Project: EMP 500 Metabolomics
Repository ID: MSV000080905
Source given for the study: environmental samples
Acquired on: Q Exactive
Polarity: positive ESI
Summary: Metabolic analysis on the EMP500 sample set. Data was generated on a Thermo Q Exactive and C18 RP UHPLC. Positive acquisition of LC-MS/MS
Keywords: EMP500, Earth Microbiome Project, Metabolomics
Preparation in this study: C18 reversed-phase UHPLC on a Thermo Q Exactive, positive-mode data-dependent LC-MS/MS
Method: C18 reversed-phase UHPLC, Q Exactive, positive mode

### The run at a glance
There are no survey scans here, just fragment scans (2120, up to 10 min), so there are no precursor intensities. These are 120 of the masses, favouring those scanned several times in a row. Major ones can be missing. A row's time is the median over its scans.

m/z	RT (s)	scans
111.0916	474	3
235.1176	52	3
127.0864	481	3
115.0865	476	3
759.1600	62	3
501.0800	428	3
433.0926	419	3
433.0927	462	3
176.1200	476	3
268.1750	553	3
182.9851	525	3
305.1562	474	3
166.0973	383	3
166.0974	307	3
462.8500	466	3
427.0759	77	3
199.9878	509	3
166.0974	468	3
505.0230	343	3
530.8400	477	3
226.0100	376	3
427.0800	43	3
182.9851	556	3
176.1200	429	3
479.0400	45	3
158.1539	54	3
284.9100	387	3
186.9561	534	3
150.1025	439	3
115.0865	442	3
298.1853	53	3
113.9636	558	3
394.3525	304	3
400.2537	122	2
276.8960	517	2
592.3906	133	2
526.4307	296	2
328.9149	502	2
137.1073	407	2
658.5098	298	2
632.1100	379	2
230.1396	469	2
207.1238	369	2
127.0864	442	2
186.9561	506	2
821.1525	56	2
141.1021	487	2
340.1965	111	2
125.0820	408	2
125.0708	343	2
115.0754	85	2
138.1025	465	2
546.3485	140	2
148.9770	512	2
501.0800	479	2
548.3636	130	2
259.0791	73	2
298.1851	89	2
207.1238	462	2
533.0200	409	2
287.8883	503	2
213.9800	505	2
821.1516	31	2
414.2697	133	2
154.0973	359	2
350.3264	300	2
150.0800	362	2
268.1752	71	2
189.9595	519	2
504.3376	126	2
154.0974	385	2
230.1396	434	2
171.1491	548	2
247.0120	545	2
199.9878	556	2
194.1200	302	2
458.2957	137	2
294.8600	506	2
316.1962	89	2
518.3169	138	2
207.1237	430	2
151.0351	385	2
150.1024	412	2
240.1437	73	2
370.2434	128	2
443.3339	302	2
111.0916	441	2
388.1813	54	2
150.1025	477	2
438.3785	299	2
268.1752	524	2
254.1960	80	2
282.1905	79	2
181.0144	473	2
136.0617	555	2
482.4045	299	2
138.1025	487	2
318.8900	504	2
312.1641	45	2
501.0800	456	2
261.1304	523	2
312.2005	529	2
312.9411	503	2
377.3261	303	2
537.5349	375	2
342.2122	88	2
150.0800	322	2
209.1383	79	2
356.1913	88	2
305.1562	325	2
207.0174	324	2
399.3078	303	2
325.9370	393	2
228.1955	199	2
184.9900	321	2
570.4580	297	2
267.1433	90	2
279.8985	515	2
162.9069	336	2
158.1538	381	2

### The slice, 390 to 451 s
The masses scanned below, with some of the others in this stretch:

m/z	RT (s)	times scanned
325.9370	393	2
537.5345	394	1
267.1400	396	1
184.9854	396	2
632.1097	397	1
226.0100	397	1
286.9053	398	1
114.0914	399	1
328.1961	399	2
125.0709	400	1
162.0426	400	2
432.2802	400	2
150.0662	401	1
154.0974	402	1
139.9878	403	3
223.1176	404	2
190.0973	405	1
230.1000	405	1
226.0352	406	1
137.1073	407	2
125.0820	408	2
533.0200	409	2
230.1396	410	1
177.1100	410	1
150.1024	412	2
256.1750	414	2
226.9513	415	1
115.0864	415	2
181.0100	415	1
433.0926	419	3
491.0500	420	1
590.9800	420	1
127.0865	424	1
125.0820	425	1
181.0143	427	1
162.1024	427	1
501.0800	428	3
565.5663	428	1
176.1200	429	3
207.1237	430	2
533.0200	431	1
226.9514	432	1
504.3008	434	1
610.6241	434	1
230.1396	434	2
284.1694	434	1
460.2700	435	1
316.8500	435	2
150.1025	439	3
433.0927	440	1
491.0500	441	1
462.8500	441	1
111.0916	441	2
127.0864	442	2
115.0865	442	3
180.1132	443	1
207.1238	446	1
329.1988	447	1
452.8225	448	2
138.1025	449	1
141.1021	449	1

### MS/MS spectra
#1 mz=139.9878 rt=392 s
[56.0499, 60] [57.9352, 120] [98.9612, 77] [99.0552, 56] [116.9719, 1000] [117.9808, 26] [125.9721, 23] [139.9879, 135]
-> Likely inorganic or metal-containing ion. This scan alone may not settle the call.

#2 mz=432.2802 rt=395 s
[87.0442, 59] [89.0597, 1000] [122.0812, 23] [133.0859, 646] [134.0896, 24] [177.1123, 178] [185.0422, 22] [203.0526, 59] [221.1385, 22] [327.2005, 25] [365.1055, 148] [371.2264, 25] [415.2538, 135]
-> Likely Nonaethylene glycol, OCCOCCOCCOCCOCCOCCOCCOCCOCCO (C18H38O10, [M+NH4]+).
Structure candidates for C18H38O10 [M+NH4]+, most likely first: 0.87 Nonaethylene glycol, OCCOCCOCCOCCOCCOCCOCCOCCOCCO | 0.13 not listed
Peaks: m/z 87.0442 C4H7O2+ | m/z 89.0597 C4H9O2+ | m/z 177.1123 C8H17O4+ | m/z 415.2538 C18H39O10+ loss of NH3

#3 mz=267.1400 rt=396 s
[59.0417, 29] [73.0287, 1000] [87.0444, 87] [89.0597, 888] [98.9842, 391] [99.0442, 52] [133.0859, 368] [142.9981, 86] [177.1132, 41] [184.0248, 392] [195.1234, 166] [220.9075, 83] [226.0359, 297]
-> Fragments with one fitting formula: 99.0442 C5H7O2+, 89.0597 C4H9O2+, 87.0444 C4H7O2+, 73.0287 C3H5O2+. Commonly read as 89.0597 (polyethylene glycol unit), though other structures fit.

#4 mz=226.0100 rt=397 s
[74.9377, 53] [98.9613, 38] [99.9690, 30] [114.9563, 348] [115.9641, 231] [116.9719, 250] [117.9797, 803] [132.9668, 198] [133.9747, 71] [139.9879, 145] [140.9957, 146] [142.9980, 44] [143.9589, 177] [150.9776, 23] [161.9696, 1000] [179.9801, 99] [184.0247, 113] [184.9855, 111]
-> Likely inorganic or metal-containing ion.

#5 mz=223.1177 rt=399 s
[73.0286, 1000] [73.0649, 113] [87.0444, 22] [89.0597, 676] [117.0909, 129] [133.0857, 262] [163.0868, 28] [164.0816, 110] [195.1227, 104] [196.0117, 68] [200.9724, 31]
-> Tentatively 2-[2-[2-(2-hydroxyethoxy)ethoxy]ethoxy]ethyl formate, O=COCCOCCOCCOCCO (C9H18O6, [M+H]+).
Structure candidates for C9H18O6 [M+H]+, most likely first: 0.53 2-[2-[2-(2-hydroxyethoxy)ethoxy]ethoxy]ethyl formate, O=COCCOCCOCCOCCO | 0.47 not listed
Peaks: m/z 73.0286 C3H5O2+ | m/z 73.0649 C4H9O+ | m/z 89.0597 C4H9O2+ | m/z 117.0909 C6H13O2+ | m/z 195.1227 C8H19O5+ loss of CO

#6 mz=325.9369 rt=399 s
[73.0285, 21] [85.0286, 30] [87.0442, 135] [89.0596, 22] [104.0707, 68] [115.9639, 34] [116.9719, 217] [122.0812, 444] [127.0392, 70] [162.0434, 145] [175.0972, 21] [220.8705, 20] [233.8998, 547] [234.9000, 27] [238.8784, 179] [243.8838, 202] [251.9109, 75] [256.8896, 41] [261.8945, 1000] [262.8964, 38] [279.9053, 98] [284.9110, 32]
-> Likely inorganic or metal-containing ion.

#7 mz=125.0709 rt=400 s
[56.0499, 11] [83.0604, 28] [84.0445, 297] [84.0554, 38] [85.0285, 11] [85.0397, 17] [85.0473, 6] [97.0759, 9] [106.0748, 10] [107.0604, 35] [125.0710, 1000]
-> The ion is C6H9N2O+.
Peaks: m/z 83.0604 C4H7N2+ loss of C2H2O | m/z 84.0445 C4H6NO+ loss of C2H3N | m/z 85.0397 C3H5N2O+ loss of C3H4 | m/z 107.0604 C6H7N2+ loss of H2O | m/z 125.0710 C6H9N2O+ precursor

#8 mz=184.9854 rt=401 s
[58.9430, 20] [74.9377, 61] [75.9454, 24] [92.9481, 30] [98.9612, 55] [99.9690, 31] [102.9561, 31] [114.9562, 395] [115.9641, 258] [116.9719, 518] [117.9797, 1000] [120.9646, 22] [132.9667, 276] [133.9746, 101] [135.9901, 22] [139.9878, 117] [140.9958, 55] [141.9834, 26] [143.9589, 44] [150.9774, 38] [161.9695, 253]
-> Likely inorganic or metal-containing ion.

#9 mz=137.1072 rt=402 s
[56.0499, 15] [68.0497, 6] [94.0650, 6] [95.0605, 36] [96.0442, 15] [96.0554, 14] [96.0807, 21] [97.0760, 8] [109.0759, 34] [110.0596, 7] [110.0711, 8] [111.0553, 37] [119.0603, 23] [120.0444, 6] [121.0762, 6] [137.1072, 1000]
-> The ion is C8H13N2+.
Peaks: m/z 56.0499 C3H6N+ loss of C5H7N | m/z 68.0497 C4H6N+ loss of C4H7N | m/z 94.0650 C6H8N+ loss of C2H5N | m/z 95.0605 C5H7N2+ loss of C3H6 | m/z 96.0807 C6H10N+ loss of C2H3N | m/z 97.0760 C5H9N2+ loss of C3H4 | m/z 109.0759 C6H9N2+ loss of C2H4 | m/z 121.0762 C7H9N2+ loss of CH4 | m/z 137.1072 C8H13N2+ precursor

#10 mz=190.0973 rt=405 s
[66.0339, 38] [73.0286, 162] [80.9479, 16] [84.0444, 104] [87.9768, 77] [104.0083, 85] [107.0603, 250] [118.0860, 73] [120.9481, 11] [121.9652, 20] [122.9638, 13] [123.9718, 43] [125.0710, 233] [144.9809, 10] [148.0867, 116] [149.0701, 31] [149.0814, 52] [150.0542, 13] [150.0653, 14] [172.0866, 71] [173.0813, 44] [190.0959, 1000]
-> Losses from the precursor: H2O to 172.0866, C2H2O to 148.0867. Fragments with one fitting formula: 172.0866 C10H10N3+, 150.0653 C7H8N3O+, 148.0867 C8H10N3+, 107.0603 C6H7N2+, 84.0444 C4H6NO+, 66.0339 C4H4N+. Commonly read as 84.0444 (glutamate or glutamine fragment), though other structures fit.

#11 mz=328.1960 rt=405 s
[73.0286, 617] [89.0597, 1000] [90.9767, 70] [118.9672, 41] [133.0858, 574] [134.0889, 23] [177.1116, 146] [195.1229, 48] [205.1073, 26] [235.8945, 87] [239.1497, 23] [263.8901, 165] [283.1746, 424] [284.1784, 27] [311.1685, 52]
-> Likely O=COCCOCCOCCOCCOCCOCCO (C13H26O8, [M+NH4]+). Likely class: Carboxylic acids and derivatives.
Structure candidates for C13H26O8 [M+NH4]+, most likely first: 0.75 O=COCCOCCOCCOCCOCCOCCO | 0.25 not listed
Peaks: m/z 73.0286 C3H5O2+ | m/z 89.0597 C4H9O2+ | m/z 177.1116 C8H17O4+ | m/z 195.1229 C8H19O5+ | m/z 283.1746 C12H27O7+ loss of CH3NO | m/z 311.1685 C13H27O8+ loss of NH3

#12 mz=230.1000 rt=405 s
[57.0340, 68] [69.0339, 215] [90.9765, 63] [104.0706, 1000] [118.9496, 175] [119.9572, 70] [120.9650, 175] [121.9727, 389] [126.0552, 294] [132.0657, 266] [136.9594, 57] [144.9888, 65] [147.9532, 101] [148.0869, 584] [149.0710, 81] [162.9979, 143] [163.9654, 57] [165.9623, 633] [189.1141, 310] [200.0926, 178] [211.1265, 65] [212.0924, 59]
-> Fragments with one fitting formula: 148.0869 C8H10N3+, 132.0657 C5H10NO3+, 104.0706 C4H10NO2+, 57.0340 C3H5O+.

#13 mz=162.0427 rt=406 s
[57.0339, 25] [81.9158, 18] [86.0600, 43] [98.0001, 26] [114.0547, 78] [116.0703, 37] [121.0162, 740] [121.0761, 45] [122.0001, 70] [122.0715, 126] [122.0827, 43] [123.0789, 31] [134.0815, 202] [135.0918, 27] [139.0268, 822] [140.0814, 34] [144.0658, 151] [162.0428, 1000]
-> Likely calcium adduct ion: CaC2H10N4O2+.

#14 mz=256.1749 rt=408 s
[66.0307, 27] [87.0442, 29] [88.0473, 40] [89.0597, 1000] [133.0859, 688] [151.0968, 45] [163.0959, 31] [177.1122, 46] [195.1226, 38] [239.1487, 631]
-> [M+NH4]+ of C10H22O6: pentaethylene glycol, OCCOCCOCCOCCOCCO.
Structure candidates for C10H22O6 [M+NH4]+, most likely first: 0.91 pentaethylene glycol, OCCOCCOCCOCCOCCO | 0.09 not listed
Peaks: m/z 89.0597 C4H9O2+ | m/z 151.0968 C6H15O4+ | m/z 177.1122 C8H17O4+ | m/z 239.1487 C10H23O6+ loss of NH3

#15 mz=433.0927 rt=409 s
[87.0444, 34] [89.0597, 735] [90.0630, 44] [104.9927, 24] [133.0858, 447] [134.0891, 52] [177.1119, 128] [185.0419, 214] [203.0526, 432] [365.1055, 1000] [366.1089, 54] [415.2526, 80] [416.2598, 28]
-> Fragments with one fitting formula: 89.0597 C4H9O2+. Commonly read as 89.0597 (polyethylene glycol unit), though other structures fit. Candidate ion formulas, none certain: C21H21O8S+, score 0.21; C19H22NaO8S+, score 0.16.

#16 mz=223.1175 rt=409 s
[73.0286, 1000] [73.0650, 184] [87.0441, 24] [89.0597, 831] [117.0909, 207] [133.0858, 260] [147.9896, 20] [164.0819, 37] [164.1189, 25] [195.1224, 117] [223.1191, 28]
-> Tentatively 2-[2-[2-(2-hydroxyethoxy)ethoxy]ethoxy]ethyl formate, O=COCCOCCOCCOCCO (C9H18O6, [M+H]+).
Structure candidates for C9H18O6 [M+H]+, most likely first: 0.53 2-[2-[2-(2-hydroxyethoxy)ethoxy]ethoxy]ethyl formate, O=COCCOCCOCCOCCO | 0.47 not listed
Peaks: m/z 73.0286 C3H5O2+ | m/z 73.0650 C4H9O+ | m/z 89.0597 C4H9O2+ | m/z 117.0909 C6H13O2+ | m/z 195.1224 C8H19O5+ loss of CO | m/z 223.1191 C9H19O6+ precursor

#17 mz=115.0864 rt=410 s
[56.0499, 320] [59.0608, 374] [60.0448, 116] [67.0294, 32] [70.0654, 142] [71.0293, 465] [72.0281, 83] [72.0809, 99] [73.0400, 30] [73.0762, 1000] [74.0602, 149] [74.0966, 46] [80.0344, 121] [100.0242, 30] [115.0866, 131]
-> C5H11N2O+; most likely C5H10N2O as [M+H]+. No structure assigned.
Structure candidates for C5H10N2O [M+H]+, most likely first: 0.11 N-(1-aminopropylidene)acetamide, CCC(N)=NC(C)=O | 0.05 N-ethanimidoyl-N-methylacetamide, CC(=N)N(C)C(C)=O | 0.84 not listed
Peaks: m/z 56.0499 C3H6N+ loss of C2H5NO | m/z 59.0608 C2H7N2+ loss of C3H4O | m/z 60.0448 C2H6NO+ loss of C3H5N | m/z 70.0654 C4H8N+ loss of CH3NO | m/z 72.0809 C4H10N+ loss of HNCO | m/z 73.0762 C3H9N2+ loss of C2H2O | m/z 74.0602 C3H8NO+ loss of C2H3N | m/z 115.0866 C5H11N2O+ precursor

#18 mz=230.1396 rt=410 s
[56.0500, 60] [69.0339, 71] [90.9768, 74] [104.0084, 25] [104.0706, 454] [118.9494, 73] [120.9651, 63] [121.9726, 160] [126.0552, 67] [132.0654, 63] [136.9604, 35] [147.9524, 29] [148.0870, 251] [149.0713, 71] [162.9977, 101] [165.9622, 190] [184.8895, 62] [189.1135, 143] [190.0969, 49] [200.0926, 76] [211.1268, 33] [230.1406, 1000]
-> Ion formula probably C12H16N5+. This spectrum alone may not be enough to confirm it.

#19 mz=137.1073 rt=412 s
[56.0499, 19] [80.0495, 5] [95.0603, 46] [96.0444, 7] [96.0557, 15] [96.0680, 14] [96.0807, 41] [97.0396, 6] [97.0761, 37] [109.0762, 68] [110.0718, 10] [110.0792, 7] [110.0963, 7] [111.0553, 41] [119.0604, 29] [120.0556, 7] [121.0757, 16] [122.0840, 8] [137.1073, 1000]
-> The ion is C8H13N2+.
Peaks: m/z 56.0499 C3H6N+ loss of C5H7N | m/z 80.0495 C5H6N+ loss of C3H7N | m/z 95.0603 C5H7N2+ loss of C3H6 | m/z 96.0807 C6H10N+ loss of C2H3N | m/z 97.0761 C5H9N2+ loss of C3H4 | m/z 109.0762 C6H9N2+ loss of C2H4 | m/z 110.0963 C7H12N+ loss of HCN | m/z 121.0757 C7H9N2+ loss of CH4 | m/z 122.0840 C7H10N2+• | m/z 137.1073 C8H13N2+ precursor

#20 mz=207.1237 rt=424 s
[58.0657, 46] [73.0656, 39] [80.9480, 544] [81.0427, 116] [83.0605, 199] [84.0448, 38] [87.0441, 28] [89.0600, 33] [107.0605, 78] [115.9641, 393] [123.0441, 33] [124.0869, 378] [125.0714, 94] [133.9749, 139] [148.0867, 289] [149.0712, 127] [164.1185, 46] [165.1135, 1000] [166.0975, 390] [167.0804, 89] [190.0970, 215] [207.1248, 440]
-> The ion is C10H15N4O+.
Peaks: m/z 58.0657 C3H8N+ | m/z 83.0605 C4H7N2+ | m/z 107.0605 C6H7N2+ | m/z 124.0869 C6H10N3+ loss of C4H5NO | m/z 125.0714 C6H9N2O+ loss of C4H6N2 | m/z 148.0867 C8H10N3+ loss of C2H5NO | m/z 149.0712 C8H9N2O+ loss of C2H6N2 | m/z 164.1185 C9H14N3+ loss of HNCO | m/z 165.1135 C8H13N4+ loss of C2H2O | m/z 166.0975 C8H12N3O+ loss of C2H3N | m/z 190.0970 C10H12N3O+ loss of NH3 | m/z 207.1248 C10H15N4O+ precursor

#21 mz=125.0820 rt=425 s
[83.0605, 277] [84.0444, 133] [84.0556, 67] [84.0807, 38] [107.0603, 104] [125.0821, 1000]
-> C5H9N4+; most likely C5H8N4 as [M+H]+. No structure assigned.
Structure candidates for C5H8N4 [M+H]+, most likely first: 0.22 4,6-dimethyl-1,3,5-triazin-2-amine, Cc1nc(C)nc(N)n1 | 0.78 not listed
Peaks: m/z 83.0605 C4H7N2+ loss of CH2N2 | m/z 84.0556 C3H6N3+ loss of C2H3N | m/z 125.0821 C5H9N4+ precursor

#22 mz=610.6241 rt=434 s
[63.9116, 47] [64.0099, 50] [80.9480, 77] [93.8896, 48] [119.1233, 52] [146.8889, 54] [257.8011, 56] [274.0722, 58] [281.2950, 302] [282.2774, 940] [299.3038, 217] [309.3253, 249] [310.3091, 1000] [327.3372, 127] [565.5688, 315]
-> The ion is C38H80N3O2+. This ion alone may not settle the call.
Peaks: m/z 281.2950 C18H37N2+ | m/z 309.3253 C20H41N2+ | m/z 310.3091 C20H40NO+ | m/z 327.3372 C20H43N2O+ | m/z 565.5688 C36H73N2O2+ loss of C2H7N

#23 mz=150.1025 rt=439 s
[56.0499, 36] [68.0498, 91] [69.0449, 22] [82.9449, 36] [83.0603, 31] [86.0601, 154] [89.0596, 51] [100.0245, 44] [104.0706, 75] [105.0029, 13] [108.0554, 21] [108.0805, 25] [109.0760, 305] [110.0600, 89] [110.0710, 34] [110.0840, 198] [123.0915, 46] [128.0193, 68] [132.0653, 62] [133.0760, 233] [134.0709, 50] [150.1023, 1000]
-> The ion is C8H12N3+.
Peaks: m/z 56.0499 C3H6N+ loss of C5H6N2 | m/z 68.0498 C4H6N+ loss of C4H6N2 | m/z 69.0449 C3H5N2+ loss of C5H7N | m/z 83.0603 C4H7N2+ loss of C4H5N | m/z 108.0554 C5H6N3+ loss of C3H6 | m/z 108.0805 C7H10N+ loss of CH2N2 | m/z 109.0760 C6H9N2+ loss of C2H3N | m/z 110.0710 C5H8N3+ loss of C3H4 | m/z 123.0915 C7H11N2+ loss of HCN | m/z 134.0709 C7H8N3+ loss of CH4 | m/z 150.1023 C8H12N3+ precursor

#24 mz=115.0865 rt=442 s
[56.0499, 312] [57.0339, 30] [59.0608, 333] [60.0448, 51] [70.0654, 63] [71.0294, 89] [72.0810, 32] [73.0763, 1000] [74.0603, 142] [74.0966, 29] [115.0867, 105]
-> C5H11N2O+; most likely C5H10N2O as [M+H]+. No structure assigned.
Structure candidates for C5H10N2O [M+H]+, most likely first: 0.11 N-(1-aminopropylidene)acetamide, CCC(N)=NC(C)=O | 0.05 N-ethanimidoyl-N-methylacetamide, CC(=N)N(C)C(C)=O | 0.84 not listed
Peaks: m/z 56.0499 C3H6N+ loss of C2H5NO | m/z 59.0608 C2H7N2+ loss of C3H4O | m/z 60.0448 C2H6NO+ loss of C3H5N | m/z 70.0654 C4H8N+ loss of CH3NO | m/z 73.0763 C3H9N2+ loss of C2H2O | m/z 74.0603 C3H8NO+ loss of C2H3N | m/z 115.0867 C5H11N2O+ precursor

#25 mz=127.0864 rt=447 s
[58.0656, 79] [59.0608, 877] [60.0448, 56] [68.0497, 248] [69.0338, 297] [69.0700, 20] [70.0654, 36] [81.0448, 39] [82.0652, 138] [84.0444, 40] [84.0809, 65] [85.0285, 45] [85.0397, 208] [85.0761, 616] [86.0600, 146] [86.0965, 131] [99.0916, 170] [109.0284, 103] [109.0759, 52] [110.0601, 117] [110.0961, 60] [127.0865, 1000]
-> The ion is C6H11N2O+.
Peaks: m/z 58.0656 C3H8N+ loss of C3H3NO | m/z 59.0608 C2H7N2+ loss of C4H4O | m/z 60.0448 C2H6NO+ loss of C4H5N | m/z 68.0497 C4H6N+ loss of C2H5NO | m/z 69.0338 C4H5O+ loss of C2H6N2 | m/z 70.0654 C4H8N+ loss of C2H3NO | m/z 81.0448 C4H5N2+ loss of C2H6O | m/z 82.0652 C5H8N+ loss of CH3NO | m/z 84.0444 C4H6NO+ loss of C2H5N | m/z 84.0809 C5H10N+ loss of HNCO | m/z 85.0397 C3H5N2O+ loss of C3H6 | m/z 85.0761 C4H9N2+ loss of C2H2O | m/z 86.0600 C4H8NO+ loss of C2H3N | m/z 99.0916 C5H11N2+ loss of CO | m/z 109.0759 C6H9N2+ loss of H2O | m/z 110.0601 C6H8NO+ loss of NH3 | m/z 127.0865 C6H11N2O+ precursor

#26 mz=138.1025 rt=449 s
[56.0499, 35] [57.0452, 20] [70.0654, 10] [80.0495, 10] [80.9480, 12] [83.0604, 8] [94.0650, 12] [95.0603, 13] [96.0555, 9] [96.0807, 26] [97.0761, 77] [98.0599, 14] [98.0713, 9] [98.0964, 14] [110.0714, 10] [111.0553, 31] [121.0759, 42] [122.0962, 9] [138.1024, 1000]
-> The ion is C7H12N3+.
Peaks: m/z 56.0499 C3H6N+ loss of C4H6N2 | m/z 57.0452 C2H5N2+ loss of C5H7N | m/z 70.0654 C4H8N+ loss of C3H4N2 | m/z 80.0495 C5H6N+ loss of C2H6N2 | m/z 83.0604 C4H7N2+ loss of C3H5N | m/z 94.0650 C6H8N+ loss of CH4N2 | m/z 95.0603 C5H7N2+ loss of C2H5N | m/z 96.0555 C4H6N3+ loss of C3H6 | m/z 96.0807 C6H10N+ loss of CH2N2 | m/z 97.0761 C5H9N2+ loss of C2H3N | m/z 98.0713 C4H8N3+ loss of C3H4 | m/z 98.0964 C6H12N+ loss of CN2 | m/z 110.0714 C5H8N3+ loss of C2H4 | m/z 121.0759 C7H9N2+ loss of NH3 | m/z 138.1024 C7H12N3+ precursor

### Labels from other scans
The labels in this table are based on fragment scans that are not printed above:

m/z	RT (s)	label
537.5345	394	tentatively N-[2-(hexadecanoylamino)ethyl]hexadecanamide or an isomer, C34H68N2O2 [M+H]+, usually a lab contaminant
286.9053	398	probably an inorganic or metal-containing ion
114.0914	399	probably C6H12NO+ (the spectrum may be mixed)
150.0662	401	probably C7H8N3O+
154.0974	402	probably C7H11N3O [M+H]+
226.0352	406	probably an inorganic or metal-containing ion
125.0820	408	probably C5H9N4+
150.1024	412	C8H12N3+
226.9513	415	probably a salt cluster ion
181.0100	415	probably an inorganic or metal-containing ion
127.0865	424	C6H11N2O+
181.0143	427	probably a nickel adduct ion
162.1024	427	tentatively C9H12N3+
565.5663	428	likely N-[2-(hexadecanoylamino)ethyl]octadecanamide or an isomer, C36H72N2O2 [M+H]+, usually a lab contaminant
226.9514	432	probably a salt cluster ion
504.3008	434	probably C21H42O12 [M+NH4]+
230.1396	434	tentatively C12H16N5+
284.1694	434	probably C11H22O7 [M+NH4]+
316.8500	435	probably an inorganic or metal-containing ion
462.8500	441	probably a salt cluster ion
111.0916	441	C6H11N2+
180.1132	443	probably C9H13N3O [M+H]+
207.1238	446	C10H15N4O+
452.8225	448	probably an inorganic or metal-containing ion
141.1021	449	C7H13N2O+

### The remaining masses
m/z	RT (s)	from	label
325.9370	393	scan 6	probably an inorganic or metal-containing ion
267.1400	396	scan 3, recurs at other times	no label (perhaps background, or a peak's tail)
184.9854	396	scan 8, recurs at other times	probably an inorganic or metal-containing ion (perhaps background, or a peak's tail)
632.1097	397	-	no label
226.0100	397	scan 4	probably an inorganic or metal-containing ion
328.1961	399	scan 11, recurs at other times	likely O=COCCOCCOCCOCCOCCOCCO, C13H26O8 [M+NH4]+, usually a lab contaminant (perhaps background, or a peak's tail)
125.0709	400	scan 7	C6H9N2O+
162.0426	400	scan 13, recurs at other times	probably a calcium adduct ion (perhaps background, or a peak's tail)
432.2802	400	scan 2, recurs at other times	likely Nonaethylene glycol, C18H38O10 [M+NH4]+, usually a lab contaminant (perhaps background, or a peak's tail)
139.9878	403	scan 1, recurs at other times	probably an inorganic or metal-containing ion (perhaps background, or a peak's tail)
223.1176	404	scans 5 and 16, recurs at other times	tentatively 2-[2-[2-(2-hydroxyethoxy)ethoxy]ethoxy]ethyl formate, C9H18O6 [M+H]+, usually a lab contaminant (perhaps background, or a peak's tail)
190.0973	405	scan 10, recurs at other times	no label (perhaps background, or a peak's tail)
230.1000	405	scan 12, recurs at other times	no label (perhaps background, or a peak's tail)
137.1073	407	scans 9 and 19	C8H13N2+
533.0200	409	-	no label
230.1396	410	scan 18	tentatively C12H16N5+
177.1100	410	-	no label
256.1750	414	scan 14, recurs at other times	pentaethylene glycol, C10H22O6 [M+NH4]+, usually a lab contaminant (perhaps background, or a peak's tail)
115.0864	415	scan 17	probably C5H10N2O [M+H]+
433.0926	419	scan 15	no label
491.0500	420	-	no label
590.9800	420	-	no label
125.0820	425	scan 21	probably C5H8N4 [M+H]+
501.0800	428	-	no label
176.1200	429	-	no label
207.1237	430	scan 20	C10H15N4O+
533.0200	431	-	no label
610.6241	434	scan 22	probably C38H80N3O2+
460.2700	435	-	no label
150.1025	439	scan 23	C8H12N3+
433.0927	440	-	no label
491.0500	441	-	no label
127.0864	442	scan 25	C6H11N2O+
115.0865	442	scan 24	probably C5H10N2O [M+H]+
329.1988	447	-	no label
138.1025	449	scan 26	C7H12N3+